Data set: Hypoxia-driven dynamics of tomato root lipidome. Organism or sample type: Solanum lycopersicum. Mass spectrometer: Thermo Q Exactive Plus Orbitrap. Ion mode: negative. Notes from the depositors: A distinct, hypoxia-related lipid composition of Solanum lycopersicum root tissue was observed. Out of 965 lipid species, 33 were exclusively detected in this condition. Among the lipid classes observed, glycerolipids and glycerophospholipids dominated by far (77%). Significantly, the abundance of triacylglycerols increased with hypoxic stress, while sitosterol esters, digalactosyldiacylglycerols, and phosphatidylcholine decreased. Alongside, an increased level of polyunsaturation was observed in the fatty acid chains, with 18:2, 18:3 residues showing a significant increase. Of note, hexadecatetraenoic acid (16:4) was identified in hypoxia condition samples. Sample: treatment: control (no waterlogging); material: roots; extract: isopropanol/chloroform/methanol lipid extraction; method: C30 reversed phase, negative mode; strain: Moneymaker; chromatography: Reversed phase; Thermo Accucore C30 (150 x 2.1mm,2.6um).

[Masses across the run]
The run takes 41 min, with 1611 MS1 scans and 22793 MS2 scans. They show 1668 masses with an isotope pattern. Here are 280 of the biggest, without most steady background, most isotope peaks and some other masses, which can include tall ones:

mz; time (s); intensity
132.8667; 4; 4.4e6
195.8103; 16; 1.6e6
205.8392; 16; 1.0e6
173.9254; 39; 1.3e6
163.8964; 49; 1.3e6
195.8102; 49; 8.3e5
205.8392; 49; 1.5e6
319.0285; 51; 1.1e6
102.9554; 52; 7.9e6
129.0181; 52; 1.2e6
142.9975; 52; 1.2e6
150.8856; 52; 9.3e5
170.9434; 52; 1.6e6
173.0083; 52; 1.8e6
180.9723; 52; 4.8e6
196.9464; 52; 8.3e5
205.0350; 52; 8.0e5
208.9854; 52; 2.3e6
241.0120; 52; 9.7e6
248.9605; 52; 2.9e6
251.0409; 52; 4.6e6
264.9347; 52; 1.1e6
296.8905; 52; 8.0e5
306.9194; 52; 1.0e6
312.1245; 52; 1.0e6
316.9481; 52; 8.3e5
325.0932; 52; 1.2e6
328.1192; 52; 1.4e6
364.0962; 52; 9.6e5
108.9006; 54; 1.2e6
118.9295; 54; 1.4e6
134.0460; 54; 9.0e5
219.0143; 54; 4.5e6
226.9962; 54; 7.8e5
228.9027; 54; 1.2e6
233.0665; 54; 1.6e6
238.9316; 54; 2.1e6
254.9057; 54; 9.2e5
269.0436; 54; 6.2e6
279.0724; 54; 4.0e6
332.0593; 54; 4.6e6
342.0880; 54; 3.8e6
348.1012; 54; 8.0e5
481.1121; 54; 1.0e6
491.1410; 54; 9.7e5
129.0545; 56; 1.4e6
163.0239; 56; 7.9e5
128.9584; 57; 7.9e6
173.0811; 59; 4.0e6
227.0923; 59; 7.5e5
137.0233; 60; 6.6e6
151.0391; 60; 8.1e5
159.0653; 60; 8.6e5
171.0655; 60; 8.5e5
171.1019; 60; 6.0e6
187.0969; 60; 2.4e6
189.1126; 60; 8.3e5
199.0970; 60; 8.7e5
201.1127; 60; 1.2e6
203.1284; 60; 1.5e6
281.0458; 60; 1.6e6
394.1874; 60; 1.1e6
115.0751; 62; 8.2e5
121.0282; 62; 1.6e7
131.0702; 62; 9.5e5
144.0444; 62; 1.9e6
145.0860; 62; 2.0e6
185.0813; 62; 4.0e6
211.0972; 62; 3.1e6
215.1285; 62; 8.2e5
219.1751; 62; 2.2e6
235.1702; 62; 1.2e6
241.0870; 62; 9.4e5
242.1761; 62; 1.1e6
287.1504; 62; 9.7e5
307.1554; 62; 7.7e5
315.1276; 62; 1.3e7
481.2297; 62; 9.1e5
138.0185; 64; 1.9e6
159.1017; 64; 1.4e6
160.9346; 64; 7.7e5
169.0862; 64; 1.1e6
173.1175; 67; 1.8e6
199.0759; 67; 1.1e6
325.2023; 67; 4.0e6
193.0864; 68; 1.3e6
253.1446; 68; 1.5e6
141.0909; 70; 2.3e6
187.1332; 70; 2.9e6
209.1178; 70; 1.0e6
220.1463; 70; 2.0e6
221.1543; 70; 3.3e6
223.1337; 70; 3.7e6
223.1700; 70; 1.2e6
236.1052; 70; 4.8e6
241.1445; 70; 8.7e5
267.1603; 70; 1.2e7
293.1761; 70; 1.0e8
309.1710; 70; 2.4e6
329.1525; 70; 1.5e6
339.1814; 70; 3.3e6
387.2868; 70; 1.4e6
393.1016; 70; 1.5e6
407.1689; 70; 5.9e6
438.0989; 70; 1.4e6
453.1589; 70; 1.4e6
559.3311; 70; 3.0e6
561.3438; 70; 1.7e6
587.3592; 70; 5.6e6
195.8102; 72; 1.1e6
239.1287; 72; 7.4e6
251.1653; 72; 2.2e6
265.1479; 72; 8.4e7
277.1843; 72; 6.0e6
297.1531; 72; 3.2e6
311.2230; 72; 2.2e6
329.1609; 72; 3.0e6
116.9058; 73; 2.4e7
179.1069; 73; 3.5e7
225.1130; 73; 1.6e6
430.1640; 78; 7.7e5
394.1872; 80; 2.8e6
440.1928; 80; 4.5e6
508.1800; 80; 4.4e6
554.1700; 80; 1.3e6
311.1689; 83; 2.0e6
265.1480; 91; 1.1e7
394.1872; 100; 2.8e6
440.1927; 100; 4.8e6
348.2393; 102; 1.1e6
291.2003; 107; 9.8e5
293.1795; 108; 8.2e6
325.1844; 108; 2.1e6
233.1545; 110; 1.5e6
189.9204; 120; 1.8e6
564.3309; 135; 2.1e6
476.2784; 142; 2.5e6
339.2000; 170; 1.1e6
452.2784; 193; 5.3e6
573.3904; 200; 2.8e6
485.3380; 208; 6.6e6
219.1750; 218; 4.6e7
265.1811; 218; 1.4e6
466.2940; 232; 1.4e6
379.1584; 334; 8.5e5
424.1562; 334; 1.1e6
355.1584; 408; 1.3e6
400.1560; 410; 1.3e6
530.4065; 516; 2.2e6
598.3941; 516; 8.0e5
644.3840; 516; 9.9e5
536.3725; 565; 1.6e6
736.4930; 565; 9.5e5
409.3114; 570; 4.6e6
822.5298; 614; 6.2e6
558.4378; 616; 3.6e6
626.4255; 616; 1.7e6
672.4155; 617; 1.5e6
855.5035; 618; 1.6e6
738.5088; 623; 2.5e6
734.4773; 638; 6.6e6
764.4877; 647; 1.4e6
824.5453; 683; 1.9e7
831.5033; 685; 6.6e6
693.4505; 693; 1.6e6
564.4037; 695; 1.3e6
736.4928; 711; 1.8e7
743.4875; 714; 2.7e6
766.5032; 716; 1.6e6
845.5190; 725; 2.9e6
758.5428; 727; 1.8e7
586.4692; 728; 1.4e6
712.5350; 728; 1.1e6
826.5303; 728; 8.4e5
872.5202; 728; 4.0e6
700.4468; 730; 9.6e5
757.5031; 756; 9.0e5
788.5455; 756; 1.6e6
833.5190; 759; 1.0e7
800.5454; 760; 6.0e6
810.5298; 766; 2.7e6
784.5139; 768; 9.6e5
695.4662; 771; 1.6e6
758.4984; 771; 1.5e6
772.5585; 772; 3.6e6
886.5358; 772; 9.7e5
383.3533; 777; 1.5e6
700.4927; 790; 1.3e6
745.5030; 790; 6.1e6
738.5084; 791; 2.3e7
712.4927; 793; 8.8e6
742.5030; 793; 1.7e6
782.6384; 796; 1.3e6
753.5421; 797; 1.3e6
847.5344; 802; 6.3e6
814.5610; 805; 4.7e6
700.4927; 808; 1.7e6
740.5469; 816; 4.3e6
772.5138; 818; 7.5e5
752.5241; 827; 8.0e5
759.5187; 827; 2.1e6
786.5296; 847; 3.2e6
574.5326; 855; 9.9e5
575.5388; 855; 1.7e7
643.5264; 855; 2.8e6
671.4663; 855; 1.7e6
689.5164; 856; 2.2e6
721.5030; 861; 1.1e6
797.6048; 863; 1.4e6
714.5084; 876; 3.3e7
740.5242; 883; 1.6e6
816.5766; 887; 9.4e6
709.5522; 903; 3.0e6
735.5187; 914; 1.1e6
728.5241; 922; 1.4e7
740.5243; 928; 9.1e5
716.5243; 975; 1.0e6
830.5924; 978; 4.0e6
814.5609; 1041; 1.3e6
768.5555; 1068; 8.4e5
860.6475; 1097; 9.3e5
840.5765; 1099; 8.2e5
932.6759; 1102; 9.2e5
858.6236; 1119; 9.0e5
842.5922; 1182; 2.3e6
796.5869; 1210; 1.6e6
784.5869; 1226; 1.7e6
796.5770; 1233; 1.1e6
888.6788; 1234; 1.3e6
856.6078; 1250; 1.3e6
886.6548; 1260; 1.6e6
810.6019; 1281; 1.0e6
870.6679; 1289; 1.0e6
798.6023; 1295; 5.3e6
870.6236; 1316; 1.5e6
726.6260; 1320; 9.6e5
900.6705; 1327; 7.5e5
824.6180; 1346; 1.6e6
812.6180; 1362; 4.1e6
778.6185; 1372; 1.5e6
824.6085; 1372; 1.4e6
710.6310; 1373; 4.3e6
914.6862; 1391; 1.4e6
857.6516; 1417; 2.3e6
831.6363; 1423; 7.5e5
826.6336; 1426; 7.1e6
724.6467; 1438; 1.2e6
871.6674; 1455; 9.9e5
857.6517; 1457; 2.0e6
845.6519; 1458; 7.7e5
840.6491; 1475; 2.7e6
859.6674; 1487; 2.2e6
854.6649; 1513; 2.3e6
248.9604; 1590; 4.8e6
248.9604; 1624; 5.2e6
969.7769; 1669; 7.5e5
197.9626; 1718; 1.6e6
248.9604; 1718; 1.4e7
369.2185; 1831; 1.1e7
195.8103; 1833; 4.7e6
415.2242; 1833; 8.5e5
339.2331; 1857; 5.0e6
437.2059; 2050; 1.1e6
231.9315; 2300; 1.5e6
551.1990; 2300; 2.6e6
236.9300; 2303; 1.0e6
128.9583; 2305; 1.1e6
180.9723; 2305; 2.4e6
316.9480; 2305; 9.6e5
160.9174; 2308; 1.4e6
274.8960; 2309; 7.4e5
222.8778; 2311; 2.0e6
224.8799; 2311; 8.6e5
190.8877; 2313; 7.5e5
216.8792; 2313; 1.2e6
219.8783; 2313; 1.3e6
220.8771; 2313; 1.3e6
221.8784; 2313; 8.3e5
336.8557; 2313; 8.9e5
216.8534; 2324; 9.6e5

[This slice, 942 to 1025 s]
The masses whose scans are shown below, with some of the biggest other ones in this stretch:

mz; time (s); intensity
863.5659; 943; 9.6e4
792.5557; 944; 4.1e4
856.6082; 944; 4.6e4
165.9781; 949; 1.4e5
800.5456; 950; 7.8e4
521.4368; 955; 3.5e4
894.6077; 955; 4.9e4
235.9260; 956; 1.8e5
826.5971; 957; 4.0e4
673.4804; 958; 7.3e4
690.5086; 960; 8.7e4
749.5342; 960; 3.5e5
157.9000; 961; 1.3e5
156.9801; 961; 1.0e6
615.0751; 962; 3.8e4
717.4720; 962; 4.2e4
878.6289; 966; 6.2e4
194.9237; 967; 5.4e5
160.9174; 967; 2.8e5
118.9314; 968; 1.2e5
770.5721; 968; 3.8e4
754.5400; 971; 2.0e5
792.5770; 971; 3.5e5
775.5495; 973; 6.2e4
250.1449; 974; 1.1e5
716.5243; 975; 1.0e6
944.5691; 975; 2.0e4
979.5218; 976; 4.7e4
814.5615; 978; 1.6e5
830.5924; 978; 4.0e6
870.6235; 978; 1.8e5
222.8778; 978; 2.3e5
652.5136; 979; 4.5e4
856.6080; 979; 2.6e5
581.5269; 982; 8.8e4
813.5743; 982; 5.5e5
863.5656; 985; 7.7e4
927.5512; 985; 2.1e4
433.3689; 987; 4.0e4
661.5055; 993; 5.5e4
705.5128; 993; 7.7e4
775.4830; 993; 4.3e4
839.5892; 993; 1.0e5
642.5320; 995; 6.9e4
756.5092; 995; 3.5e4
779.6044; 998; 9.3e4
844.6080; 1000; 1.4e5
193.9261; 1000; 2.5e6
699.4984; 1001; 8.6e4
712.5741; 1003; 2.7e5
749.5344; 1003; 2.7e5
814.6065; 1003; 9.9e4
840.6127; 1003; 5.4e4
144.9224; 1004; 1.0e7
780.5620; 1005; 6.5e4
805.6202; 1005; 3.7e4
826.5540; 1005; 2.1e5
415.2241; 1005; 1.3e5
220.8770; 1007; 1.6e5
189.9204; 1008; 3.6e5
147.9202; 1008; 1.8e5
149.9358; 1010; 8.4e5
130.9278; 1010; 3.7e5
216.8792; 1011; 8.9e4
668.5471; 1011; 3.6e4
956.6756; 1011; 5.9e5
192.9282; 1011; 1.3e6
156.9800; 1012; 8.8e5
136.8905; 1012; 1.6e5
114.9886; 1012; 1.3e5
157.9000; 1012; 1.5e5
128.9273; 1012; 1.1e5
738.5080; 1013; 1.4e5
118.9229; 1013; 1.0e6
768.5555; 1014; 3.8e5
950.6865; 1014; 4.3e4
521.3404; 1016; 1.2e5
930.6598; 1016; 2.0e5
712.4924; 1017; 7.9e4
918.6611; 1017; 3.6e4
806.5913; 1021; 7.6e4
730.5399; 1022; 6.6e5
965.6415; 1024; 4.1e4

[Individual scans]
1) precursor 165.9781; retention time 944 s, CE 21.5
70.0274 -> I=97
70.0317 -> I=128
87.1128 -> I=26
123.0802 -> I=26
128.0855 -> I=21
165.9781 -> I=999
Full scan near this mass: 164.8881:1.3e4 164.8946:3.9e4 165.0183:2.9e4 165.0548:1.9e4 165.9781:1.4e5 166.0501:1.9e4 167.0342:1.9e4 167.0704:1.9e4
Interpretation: Reads as inorganic or metal-containing ion. A better scan would help confirm this. Confidence 0.78.

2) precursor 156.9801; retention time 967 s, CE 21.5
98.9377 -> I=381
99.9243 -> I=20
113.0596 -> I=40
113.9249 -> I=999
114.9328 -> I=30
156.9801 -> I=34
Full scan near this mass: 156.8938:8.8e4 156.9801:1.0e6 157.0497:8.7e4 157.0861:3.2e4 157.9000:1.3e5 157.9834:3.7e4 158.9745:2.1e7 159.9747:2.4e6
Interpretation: Reads as inorganic or metal-containing ion. Confidence 0.80.

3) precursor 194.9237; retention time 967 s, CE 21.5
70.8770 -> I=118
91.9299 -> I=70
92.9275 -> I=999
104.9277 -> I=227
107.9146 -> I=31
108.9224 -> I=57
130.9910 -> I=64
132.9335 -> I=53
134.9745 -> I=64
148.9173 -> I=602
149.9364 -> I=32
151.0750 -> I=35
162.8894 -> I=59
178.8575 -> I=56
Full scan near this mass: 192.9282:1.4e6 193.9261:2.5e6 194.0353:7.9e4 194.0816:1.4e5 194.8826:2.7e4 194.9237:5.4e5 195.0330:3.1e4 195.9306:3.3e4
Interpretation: Reads as inorganic or metal-containing ion. Confidence 0.80.

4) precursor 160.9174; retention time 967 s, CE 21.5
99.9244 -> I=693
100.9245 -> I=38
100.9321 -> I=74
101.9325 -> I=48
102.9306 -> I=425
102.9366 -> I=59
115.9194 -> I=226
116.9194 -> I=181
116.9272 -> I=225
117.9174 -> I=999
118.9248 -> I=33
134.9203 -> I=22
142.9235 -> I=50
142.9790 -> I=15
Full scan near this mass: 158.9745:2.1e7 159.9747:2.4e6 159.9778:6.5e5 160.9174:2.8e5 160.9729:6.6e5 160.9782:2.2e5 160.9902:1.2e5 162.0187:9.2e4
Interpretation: Reads as inorganic or metal-containing ion. Confidence 0.80. The spectrum may be mixed.

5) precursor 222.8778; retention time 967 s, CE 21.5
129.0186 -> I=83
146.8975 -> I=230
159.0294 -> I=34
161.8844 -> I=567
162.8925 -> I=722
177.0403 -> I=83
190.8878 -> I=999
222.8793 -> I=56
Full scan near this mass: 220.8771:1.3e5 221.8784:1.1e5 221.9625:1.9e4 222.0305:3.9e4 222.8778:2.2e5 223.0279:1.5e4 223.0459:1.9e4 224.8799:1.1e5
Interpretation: Reads as inorganic or metal-containing ion. Confidence 0.80.

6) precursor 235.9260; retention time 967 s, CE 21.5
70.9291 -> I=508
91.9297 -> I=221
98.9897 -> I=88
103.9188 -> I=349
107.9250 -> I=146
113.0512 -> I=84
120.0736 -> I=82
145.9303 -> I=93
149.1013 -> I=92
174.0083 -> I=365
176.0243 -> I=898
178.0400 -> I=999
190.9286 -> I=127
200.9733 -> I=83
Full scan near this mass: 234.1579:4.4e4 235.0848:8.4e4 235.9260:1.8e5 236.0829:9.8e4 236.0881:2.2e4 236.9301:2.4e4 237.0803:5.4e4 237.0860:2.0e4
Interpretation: Reads as inorganic or metal-containing ion. A better scan would help confirm this. Confidence 0.78.

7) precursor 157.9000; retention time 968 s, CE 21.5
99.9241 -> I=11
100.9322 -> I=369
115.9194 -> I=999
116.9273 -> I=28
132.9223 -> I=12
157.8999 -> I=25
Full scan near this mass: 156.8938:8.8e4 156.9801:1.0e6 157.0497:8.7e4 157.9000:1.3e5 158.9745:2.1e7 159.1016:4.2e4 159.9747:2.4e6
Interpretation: Reads as inorganic or metal-containing ion. Confidence 0.80.

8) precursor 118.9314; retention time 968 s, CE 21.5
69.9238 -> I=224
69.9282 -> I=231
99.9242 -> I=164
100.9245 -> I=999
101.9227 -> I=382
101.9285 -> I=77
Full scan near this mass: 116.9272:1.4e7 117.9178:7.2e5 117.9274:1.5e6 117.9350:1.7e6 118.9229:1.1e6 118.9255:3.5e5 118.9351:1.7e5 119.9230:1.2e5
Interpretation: Reads as inorganic or metal-containing ion. Confidence 0.80. The spectrum may be mixed.

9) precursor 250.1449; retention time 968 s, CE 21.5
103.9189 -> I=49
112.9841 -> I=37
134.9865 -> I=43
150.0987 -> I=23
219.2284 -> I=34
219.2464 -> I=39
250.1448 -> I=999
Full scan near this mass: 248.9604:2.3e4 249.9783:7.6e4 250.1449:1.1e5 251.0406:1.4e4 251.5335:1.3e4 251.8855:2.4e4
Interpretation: Reads as inorganic or metal-containing ion. A better scan would help confirm this. Confidence 0.78.

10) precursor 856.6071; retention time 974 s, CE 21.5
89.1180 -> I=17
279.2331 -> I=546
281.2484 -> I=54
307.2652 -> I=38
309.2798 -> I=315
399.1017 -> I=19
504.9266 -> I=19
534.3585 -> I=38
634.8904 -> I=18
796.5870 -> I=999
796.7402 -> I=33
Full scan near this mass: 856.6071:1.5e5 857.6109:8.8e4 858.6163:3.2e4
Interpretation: [M+HCOO]- of PC 18:2_20:1, C46H86NO8P (rule-based lipid annotation). Chain lengths come from the fragments; sn-positions and double-bond positions are open.
Assigned peaks: 279.2331: C18H31O2-; 281.2484: C18H33O2-; 309.2798: C20H37O2-; 796.5870: C45H83NO8P- (loss of C2H4O2)

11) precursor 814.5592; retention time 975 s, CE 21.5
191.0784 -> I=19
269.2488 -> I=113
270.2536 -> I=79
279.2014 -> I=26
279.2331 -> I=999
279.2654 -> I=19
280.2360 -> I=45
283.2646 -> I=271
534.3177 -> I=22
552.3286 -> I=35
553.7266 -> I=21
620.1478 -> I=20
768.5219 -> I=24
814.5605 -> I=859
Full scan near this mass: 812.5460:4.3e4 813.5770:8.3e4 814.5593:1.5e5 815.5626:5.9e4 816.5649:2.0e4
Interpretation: Ion formula C42H82NNaO10P-; adduct and structure open. This ion alone may not settle the call. Confidence 0.92.
Assigned peaks: 269.2488: C17H33O2-; 279.2331: C18H31O2-; 283.2646: C18H35O2-; 814.5605: precursor

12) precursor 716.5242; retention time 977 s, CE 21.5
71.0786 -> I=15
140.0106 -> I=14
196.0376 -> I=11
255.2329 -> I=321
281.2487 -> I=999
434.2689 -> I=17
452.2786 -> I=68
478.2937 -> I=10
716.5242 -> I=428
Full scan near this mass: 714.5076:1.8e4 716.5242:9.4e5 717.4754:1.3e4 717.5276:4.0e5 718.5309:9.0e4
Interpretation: Fragments are those of a phosphatidylethanolamine. Mass fits PE 16:0_18:1, C39H76NO8P, as [M-H]-.
Assigned peaks: 255.2329: C16H31O2-; 281.2487: C18H33O2-; 452.2786: C21H43NO7P-; 716.5242: precursor

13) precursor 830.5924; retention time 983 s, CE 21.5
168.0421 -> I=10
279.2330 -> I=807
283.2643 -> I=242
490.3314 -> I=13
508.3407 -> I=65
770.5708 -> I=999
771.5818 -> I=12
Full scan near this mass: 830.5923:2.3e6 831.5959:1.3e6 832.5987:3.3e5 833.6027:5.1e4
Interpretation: [M+HCOO]- of PC 18:0_18:2, C44H84NO8P (rule-based lipid annotation).
Assigned peaks: 279.2330: C18H31O2-; 283.2643: C18H35O2-; 508.3407: C25H51NO7P-; 770.5708: C43H81NO8P- (loss of C2H4O2)

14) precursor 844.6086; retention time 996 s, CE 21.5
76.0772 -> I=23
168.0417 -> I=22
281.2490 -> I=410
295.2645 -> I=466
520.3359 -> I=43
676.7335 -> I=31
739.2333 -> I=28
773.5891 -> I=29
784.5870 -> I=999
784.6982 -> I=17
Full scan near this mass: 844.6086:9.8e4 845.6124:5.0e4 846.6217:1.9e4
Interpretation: The fragments point to phosphatidylcholine: PC 18:1_19:1, C45H86NO8P, [M+HCOO]-. Chain lengths come from the fragments; sn-positions and double-bond positions are open.
Assigned peaks: 281.2490: C18H33O2-; 295.2645: C19H35O2-; 784.5870: C44H83NO8P- (loss of C2H4O2)

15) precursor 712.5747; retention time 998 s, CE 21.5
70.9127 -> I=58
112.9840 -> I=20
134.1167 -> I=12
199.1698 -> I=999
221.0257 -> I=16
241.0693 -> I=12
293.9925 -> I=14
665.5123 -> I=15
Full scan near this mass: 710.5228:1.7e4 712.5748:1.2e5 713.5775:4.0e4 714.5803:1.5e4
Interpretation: A weak lead: HexCer 35:1;O2, C41H79NO8, [M-H]-. A better scan would help confirm this. Confidence 0.69.
Assigned peaks: 199.1698: C12H23O2-

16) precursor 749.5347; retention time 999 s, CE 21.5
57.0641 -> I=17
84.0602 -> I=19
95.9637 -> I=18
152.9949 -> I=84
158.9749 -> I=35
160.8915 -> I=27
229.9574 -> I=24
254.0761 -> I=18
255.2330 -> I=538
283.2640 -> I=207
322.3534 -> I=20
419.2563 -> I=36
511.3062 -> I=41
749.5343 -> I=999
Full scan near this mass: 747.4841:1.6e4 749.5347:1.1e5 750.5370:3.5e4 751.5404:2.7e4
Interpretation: Level 3: PG 16:0_18:0 | C40H79O10P | [M-H]-. Branching and the place of the chain on the backbone are not determined.
Assigned peaks: 152.9949: C3H6O5P-; 255.2330: C16H31O2-; 283.2640: C18H35O2-; 419.2563: C21H40O6P-; 749.5343: precursor

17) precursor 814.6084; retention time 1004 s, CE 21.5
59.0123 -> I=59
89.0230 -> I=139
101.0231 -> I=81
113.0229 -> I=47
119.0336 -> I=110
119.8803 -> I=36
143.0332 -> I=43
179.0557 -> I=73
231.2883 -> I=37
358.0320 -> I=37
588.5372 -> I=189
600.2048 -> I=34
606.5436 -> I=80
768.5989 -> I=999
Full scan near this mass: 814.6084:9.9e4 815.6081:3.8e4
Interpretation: Likely formula C44H83NO9 ([M+HCOO]-, ion C45H84NO11-). Confidence 0.96. Class: Sphingolipids.
Assigned peaks: 179.0557: C6H11O6-; 588.5372: C38H70NO3-; 768.5989: C44H82NO9- (loss of CH2O2)

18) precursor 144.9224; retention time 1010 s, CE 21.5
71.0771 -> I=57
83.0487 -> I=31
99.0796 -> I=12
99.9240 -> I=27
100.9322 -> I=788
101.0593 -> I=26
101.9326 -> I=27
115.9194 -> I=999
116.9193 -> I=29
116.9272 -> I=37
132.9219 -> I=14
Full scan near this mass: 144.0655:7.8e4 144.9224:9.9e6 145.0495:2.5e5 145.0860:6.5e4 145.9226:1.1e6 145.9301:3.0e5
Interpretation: Reads as inorganic or metal-containing ion. Confidence 0.80.

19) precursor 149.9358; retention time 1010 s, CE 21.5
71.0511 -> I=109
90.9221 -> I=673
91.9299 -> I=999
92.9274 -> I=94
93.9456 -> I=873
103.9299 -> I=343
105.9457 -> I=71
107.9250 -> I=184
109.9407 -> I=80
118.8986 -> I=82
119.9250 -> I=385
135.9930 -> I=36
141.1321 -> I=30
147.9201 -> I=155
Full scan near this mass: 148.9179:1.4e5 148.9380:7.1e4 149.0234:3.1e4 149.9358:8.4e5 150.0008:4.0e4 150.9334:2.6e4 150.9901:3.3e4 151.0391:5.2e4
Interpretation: Reads as inorganic or metal-containing ion. Confidence 0.80.

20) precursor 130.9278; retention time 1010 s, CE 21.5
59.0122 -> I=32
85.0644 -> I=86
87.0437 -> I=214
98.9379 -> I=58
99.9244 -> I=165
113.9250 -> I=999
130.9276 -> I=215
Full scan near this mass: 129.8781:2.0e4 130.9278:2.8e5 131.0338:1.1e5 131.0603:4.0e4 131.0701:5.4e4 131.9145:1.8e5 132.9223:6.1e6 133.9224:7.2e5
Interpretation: Reads as inorganic or metal-containing ion. Confidence 0.80.

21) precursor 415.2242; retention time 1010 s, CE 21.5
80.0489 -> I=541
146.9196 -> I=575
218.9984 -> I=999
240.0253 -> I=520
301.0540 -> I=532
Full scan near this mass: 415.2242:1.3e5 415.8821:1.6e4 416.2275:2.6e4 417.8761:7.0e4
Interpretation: Tentative composition C23H31N2O5-. This ion alone may not settle the call. Some main peaks are unassigned, so the spectrum may be mixed.

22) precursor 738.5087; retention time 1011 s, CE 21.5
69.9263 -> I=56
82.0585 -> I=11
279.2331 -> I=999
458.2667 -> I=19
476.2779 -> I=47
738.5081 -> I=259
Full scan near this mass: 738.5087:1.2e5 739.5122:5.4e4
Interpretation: Level 3: PE 18:2_18:2 | C41H74NO8P | [M-H]-.
Assigned peaks: 279.2331: C18H31O2-; 476.2779: C23H43NO7P-; 738.5081: precursor

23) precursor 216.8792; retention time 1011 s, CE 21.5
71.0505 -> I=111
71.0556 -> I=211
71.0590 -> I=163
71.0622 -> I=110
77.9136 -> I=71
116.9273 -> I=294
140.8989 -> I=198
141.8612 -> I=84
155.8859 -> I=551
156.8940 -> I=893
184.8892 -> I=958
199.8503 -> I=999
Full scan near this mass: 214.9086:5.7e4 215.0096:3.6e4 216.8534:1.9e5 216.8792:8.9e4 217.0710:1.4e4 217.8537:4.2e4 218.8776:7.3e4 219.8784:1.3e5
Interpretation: Reads as inorganic or metal-containing ion. Confidence 0.80. The spectrum may be mixed.

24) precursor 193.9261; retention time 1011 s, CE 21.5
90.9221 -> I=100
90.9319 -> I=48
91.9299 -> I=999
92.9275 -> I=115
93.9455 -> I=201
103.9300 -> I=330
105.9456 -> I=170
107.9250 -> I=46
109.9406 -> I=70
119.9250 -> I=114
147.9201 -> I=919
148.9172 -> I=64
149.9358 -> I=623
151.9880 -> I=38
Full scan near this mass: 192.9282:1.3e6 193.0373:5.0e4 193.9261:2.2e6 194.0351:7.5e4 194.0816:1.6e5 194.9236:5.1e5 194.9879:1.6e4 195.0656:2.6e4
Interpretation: Reads as inorganic or metal-containing ion. Confidence 0.80.

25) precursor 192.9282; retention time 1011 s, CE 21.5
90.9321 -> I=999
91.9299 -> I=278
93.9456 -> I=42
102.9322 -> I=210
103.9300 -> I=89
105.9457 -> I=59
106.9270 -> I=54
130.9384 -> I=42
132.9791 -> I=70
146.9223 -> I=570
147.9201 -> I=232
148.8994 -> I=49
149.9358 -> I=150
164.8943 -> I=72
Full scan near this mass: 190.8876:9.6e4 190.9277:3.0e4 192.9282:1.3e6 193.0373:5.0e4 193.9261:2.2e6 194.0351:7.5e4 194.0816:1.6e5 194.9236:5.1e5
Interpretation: Reads as inorganic or metal-containing ion. Confidence 0.80.

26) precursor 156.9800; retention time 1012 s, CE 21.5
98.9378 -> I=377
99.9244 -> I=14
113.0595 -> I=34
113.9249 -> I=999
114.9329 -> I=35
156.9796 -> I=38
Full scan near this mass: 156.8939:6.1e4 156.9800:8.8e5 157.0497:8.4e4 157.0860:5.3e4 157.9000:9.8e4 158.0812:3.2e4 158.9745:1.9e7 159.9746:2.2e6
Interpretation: Reads as inorganic or metal-containing ion. Confidence 0.80.

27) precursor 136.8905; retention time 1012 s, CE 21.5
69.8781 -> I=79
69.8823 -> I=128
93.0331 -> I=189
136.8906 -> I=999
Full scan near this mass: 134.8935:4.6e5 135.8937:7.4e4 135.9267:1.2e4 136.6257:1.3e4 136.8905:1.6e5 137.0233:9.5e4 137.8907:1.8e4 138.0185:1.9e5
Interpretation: Reads as inorganic or metal-containing ion. A better scan would help confirm this. Confidence 0.78.

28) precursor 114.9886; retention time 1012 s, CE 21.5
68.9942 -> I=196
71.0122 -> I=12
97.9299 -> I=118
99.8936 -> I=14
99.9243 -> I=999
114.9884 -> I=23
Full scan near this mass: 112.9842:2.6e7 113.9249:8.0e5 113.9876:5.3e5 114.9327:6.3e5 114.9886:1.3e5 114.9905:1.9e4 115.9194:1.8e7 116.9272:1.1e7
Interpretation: Reads as inorganic or metal-containing ion. A better scan would help confirm this. Confidence 0.78. The spectrum may be mixed.

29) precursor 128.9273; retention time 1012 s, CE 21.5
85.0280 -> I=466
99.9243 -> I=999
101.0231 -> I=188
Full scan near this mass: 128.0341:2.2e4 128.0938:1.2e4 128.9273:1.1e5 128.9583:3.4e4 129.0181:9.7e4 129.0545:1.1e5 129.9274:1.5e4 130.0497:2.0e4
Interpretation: Reads as inorganic or metal-containing ion. A better scan would help confirm this. Confidence 0.78. The spectrum may be mixed.

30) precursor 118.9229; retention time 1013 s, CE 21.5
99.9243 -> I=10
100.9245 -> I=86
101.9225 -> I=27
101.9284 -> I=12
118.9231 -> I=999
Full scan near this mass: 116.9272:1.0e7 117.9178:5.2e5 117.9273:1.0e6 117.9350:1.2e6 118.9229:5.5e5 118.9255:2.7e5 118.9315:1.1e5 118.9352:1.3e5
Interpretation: Reads as inorganic or metal-containing ion. Confidence 0.80. The spectrum may be mixed.

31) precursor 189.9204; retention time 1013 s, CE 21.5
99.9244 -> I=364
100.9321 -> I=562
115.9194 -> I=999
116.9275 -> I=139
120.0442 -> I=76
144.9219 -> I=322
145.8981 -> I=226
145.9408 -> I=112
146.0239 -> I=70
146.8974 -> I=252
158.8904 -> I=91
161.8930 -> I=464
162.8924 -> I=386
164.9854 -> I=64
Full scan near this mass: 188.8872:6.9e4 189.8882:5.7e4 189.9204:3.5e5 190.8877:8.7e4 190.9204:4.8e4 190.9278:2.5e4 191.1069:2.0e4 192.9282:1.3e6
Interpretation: Reads as inorganic or metal-containing ion. Confidence 0.80.

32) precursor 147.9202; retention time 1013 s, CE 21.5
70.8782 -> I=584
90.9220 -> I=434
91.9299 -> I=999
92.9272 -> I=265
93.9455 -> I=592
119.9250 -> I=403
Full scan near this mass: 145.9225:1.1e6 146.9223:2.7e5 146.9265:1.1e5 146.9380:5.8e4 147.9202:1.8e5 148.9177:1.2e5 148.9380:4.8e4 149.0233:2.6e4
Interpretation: Reads as inorganic or metal-containing ion. Confidence 0.80.

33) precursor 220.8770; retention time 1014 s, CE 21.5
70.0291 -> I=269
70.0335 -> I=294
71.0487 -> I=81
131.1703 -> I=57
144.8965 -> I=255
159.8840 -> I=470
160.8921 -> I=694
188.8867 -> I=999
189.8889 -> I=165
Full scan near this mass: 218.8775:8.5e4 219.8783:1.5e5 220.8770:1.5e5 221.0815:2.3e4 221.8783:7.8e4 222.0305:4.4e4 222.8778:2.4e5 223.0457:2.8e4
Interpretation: Reads as inorganic or metal-containing ion. Confidence 0.80.

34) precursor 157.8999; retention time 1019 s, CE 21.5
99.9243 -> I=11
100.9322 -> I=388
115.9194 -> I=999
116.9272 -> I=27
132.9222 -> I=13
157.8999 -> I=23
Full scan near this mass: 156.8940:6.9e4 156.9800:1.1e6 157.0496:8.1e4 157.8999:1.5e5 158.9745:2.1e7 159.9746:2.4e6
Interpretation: Reads as inorganic or metal-containing ion. Confidence 0.80.

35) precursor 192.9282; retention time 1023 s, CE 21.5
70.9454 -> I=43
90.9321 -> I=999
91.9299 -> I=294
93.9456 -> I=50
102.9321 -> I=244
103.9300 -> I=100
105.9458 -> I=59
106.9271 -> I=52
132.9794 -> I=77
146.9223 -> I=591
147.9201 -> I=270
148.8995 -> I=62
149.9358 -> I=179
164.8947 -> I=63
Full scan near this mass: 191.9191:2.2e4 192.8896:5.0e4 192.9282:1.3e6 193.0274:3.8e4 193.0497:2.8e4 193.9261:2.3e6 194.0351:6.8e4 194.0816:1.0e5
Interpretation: Reads as inorganic or metal-containing ion. Confidence 0.80.

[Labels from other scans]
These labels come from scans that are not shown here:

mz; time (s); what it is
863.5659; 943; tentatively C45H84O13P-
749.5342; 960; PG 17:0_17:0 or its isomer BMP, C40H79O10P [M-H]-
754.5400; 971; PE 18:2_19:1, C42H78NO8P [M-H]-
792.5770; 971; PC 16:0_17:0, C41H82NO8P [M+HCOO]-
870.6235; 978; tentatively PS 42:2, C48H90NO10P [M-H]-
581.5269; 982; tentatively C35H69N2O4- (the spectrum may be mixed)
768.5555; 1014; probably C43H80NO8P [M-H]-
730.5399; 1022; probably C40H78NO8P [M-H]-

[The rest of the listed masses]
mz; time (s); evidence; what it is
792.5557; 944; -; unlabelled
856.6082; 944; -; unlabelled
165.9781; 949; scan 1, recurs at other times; probably an inorganic or metal-containing ion (perhaps background, or a peak's tail)
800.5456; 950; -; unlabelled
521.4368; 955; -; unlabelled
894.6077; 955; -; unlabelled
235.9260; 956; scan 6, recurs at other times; probably an inorganic or metal-containing ion (perhaps background, or a peak's tail)
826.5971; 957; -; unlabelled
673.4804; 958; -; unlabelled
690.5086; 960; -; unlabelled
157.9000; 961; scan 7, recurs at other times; probably an inorganic or metal-containing ion (perhaps background, or a peak's tail)
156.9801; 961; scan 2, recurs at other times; probably an inorganic or metal-containing ion (perhaps background, or a peak's tail)
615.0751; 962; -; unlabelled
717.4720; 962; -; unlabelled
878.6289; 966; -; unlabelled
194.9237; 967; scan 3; probably an inorganic or metal-containing ion
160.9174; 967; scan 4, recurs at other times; probably an inorganic or metal-containing ion (perhaps background, or a peak's tail)
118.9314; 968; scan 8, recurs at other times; probably an inorganic or metal-containing ion (perhaps background, or a peak's tail)
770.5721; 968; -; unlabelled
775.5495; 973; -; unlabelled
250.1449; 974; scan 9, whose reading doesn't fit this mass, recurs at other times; unlabelled (perhaps background, or a peak's tail)
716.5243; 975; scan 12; PE 16:0_18:1, C39H76NO8P [M-H]-
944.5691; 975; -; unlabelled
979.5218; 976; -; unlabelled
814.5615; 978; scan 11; probably C42H82NNaO10P-
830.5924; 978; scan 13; PC 18:0_18:2, C44H84NO8P [M+HCOO]-
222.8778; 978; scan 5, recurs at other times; probably an inorganic or metal-containing ion (perhaps background, or a peak's tail)
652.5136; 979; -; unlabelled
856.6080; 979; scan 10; PC 18:2_20:1, C46H86NO8P [M+HCOO]-
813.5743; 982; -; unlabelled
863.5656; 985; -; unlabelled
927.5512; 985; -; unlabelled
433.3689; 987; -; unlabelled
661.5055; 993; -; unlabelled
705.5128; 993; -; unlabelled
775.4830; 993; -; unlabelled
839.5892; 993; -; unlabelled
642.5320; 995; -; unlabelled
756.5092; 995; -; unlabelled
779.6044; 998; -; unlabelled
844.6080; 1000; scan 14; PC 18:1_19:1, C45H86NO8P [M+HCOO]-
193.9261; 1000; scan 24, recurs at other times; probably an inorganic or metal-containing ion (perhaps background, or a peak's tail)
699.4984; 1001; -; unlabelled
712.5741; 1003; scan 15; tentatively HexCer 35:1;O2, C41H79NO8 [M-H]-
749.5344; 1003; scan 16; PG 16:0_18:0 or its isomer BMP, C40H79O10P [M-H]-
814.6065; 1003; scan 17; probably C44H83NO9 [M+HCOO]-
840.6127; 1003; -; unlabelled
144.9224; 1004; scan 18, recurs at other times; probably an inorganic or metal-containing ion (perhaps background, or a peak's tail)
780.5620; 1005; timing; probably [M-H+HCOONa]- of the molecule that gives 712.5741 (tentatively HexCer 35:1;O2)
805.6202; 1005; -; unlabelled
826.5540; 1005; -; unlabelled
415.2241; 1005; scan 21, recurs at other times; tentatively C23H31N2O5- (the spectrum may be mixed) (perhaps background, or a peak's tail)
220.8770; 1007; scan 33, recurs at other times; probably an inorganic or metal-containing ion (perhaps background, or a peak's tail)
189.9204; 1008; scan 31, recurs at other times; probably an inorganic or metal-containing ion (perhaps background, or a peak's tail)
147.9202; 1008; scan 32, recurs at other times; probably an inorganic or metal-containing ion (perhaps background, or a peak's tail)
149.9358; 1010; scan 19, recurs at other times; probably an inorganic or metal-containing ion (perhaps background, or a peak's tail)
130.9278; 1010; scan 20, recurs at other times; probably an inorganic or metal-containing ion (perhaps background, or a peak's tail)
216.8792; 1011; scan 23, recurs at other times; probably an inorganic or metal-containing ion (perhaps background, or a peak's tail)
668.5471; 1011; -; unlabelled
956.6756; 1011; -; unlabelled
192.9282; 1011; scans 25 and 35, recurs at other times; probably an inorganic or metal-containing ion (perhaps background, or a peak's tail)
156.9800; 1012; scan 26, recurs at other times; probably an inorganic or metal-containing ion (perhaps background, or a peak's tail)
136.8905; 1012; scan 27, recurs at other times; probably an inorganic or metal-containing ion (perhaps background, or a peak's tail)
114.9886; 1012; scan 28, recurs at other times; probably an inorganic or metal-containing ion (perhaps background, or a peak's tail)
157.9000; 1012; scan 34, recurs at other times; probably an inorganic or metal-containing ion (perhaps background, or a peak's tail)
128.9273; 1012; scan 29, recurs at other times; probably an inorganic or metal-containing ion (perhaps background, or a peak's tail)
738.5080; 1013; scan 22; PE 18:2_18:2, C41H74NO8P [M-H]-
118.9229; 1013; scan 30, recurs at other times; probably an inorganic or metal-containing ion (perhaps background, or a peak's tail)
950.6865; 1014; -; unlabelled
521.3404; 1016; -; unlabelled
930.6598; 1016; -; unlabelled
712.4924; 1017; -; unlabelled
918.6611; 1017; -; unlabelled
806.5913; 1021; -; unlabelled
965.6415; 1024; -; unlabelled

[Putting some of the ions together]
- At 1003 s, 2 masses probably come from one molecule, tentatively HexCer 35:1;O2 (C41H79NO8): 712.5741 [M-H]- and 780.5620 [M-H+HCOONa]-.